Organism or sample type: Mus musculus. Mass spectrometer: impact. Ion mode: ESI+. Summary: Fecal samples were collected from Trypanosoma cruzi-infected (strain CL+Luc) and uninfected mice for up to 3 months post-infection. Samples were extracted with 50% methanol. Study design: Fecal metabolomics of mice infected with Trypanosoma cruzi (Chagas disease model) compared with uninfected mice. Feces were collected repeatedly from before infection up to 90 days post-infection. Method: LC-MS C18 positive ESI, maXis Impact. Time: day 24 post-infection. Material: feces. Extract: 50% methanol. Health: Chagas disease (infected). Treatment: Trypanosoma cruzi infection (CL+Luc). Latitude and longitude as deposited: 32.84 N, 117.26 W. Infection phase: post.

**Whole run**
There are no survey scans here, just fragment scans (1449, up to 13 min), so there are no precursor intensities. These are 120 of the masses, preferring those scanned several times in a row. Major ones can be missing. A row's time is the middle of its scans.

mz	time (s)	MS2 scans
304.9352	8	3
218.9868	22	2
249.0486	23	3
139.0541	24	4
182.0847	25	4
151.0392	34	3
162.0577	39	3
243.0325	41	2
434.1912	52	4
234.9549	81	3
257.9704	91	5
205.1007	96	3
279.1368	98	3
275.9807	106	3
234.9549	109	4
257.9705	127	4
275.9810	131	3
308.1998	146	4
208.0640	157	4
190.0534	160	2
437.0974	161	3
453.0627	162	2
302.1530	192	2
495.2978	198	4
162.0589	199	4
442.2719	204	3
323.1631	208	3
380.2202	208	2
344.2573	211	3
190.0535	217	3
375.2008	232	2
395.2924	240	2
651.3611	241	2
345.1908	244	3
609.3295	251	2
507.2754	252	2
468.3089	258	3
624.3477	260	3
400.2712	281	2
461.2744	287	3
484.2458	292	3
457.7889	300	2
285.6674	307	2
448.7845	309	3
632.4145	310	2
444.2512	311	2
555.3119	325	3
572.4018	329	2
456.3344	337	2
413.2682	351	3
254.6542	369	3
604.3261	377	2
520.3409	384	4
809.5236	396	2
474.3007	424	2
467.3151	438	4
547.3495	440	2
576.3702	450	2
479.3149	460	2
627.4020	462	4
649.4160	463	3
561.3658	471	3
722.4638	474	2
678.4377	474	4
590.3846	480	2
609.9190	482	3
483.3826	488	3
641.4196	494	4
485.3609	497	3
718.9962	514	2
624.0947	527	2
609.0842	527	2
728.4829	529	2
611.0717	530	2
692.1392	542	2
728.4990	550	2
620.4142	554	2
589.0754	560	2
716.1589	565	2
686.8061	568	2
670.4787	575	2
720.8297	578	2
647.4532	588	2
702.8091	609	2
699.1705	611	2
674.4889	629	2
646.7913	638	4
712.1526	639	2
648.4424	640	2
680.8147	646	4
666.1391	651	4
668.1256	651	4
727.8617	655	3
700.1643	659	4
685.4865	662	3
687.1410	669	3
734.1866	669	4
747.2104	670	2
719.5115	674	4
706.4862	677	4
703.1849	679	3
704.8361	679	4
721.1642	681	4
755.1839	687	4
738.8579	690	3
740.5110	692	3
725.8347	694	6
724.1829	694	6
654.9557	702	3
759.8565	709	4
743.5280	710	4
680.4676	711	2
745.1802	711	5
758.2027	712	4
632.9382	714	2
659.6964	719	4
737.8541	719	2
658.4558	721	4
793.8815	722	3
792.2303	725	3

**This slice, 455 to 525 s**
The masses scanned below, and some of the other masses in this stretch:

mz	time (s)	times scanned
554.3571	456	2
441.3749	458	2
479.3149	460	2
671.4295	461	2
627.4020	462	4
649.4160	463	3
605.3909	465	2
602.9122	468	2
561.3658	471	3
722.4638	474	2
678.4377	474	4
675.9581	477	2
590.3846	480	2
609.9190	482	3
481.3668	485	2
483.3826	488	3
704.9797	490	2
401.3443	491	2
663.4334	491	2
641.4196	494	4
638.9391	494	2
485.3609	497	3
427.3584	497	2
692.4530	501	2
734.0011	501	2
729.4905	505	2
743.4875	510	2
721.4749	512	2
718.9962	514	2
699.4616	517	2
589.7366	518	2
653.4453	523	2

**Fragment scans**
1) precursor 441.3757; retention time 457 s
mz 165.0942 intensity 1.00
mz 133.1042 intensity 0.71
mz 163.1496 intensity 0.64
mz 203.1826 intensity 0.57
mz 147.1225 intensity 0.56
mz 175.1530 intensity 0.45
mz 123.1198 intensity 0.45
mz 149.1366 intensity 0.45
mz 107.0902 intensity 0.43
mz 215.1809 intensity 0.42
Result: Ion formula C30H49O2+; adduct and structure open. This scan alone may not settle the call. Some main peaks are unassigned, so the spectrum may be mixed.

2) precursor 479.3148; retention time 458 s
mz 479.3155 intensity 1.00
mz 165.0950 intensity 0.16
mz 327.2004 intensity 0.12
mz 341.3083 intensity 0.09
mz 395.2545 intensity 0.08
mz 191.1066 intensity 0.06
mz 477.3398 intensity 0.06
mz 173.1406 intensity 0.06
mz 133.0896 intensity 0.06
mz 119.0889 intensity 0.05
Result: Best ion formula, uncertain: C29H44NaO4+. This scan alone may not settle the call.

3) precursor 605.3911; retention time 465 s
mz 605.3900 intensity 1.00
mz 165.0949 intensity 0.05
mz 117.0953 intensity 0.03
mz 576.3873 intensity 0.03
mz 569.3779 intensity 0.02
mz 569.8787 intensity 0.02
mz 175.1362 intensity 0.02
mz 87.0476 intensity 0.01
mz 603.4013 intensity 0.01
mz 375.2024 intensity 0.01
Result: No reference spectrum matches. No confident formula.

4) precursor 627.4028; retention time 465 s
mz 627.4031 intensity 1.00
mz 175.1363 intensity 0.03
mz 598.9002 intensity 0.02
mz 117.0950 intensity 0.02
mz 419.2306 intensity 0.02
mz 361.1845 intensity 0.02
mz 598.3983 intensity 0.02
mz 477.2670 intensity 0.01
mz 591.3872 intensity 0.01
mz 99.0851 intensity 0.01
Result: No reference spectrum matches. No confident formula. Precursor loses 2 H2O to 591.3872.

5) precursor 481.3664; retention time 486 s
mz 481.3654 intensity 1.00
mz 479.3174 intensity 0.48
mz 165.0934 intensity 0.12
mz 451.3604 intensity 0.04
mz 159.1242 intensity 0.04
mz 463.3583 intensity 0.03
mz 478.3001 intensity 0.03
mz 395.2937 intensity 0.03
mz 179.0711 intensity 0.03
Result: Best ion formula, uncertain: C30H50NaO3+. This ion alone may not settle the call.

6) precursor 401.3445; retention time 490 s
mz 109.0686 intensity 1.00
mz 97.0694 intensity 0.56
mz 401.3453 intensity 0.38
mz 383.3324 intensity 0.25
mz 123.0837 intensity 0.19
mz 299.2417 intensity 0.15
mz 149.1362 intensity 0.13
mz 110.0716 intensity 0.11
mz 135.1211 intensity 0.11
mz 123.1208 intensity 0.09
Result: C27H45O2+; most likely C27H44O2 as [M+H]+. No structure assigned. Some main peaks are unassigned, so the spectrum may be mixed.

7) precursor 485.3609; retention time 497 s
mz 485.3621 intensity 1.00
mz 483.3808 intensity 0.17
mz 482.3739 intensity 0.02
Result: Ion formula C29H50NaO4+; adduct and structure open. This ion alone may not settle the call.

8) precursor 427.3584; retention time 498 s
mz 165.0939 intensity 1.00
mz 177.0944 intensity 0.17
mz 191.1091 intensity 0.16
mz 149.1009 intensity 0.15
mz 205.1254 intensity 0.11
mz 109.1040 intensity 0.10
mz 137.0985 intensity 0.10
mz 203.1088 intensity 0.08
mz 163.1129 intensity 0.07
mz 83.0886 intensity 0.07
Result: C29H47O2+; most likely C29H46O2 as [M+H]+. No structure assigned. This scan alone may not settle the call. Confidence 0.70.
Peak assignments:
  205.1254 C13H17O2+
  203.1088 C13H15O2+
  191.1091 C12H15O2+
  165.0939 C10H13O2+
  163.1129 C11H15O+
  137.0985 C9H13O+

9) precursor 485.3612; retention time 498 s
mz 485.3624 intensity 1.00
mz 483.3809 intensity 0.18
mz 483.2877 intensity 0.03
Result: Ion formula C29H50NaO4+; adduct and structure open. This ion alone may not settle the call.

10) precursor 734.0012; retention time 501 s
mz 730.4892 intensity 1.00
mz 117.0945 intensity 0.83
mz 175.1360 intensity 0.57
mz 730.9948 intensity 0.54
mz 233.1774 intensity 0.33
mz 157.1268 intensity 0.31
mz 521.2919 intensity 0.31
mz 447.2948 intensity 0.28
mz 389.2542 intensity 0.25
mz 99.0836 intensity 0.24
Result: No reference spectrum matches. No confident formula.

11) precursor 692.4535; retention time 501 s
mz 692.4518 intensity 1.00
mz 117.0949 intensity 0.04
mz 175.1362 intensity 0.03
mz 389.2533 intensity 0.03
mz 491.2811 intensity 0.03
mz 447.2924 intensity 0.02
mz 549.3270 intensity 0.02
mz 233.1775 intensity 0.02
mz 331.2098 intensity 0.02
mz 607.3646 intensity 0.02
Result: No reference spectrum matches. No confident formula.

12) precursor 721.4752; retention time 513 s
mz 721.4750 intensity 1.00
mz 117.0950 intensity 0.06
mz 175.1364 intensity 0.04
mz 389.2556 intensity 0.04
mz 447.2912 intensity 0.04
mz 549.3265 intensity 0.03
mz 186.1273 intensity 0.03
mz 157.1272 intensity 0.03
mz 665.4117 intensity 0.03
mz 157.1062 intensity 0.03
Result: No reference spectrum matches. No confident formula. Precursor loses C4H8 to 665.4117.

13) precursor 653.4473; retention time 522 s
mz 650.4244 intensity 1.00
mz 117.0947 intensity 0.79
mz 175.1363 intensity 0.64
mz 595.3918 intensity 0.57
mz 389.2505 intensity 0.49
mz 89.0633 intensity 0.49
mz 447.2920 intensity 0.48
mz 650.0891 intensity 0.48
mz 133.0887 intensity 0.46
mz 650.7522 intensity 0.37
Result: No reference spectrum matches. No confident formula.

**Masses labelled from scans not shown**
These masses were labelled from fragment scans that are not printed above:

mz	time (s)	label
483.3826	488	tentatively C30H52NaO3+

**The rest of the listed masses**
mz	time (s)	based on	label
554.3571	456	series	likely a PEG-type polymer or detergent, in a series 44.026 Da apart in neutral mass
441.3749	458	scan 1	probably C30H49O2+ (the spectrum may be mixed)
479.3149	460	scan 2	tentatively C29H44NaO4+
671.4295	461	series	likely a PEG-type polymer or detergent, in a series 44.026 Da apart in neutral mass
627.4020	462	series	likely a PEG-type polymer or detergent, in a series 44.026 Da apart in neutral mass
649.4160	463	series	likely a PEG-type polymer or detergent, in a series 44.026 Da apart in neutral mass
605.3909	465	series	likely a PEG-type polymer or detergent, in a series 44.026 Da apart in neutral mass
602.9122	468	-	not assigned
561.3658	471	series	likely a PEG-type polymer or detergent, in a series 44.026 Da apart in neutral mass
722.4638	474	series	likely a PEG-type polymer or detergent, in a series 44.026 Da apart in neutral mass
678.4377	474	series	likely a PEG-type polymer or detergent, in a series 44.026 Da apart in neutral mass
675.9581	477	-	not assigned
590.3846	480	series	likely a PEG-type polymer or detergent, in a series 44.026 Da apart in neutral mass
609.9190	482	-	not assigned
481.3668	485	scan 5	tentatively C30H50NaO3+
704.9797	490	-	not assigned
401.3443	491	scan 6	probably C27H44O2 [M+H]+ (the spectrum may be mixed)
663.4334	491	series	likely a PEG-type polymer or detergent, in a series 44.026 Da apart in neutral mass
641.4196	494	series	likely a PEG-type polymer or detergent, in a series 44.026 Da apart in neutral mass
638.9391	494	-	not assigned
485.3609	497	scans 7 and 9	probably C29H50NaO4+
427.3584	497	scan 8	probably C29H46O2 [M+H]+
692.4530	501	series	likely a PEG-type polymer or detergent, in a series 44.026 Da apart in neutral mass
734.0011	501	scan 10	not assigned
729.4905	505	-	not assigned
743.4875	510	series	likely a PEG-type polymer or detergent, in a series 44.026 Da apart in neutral mass
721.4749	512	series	likely a PEG-type polymer or detergent, in a series 44.026 Da apart in neutral mass
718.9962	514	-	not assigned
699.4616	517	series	likely a PEG-type polymer or detergent, in a series 44.026 Da apart in neutral mass
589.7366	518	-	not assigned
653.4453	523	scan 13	not assigned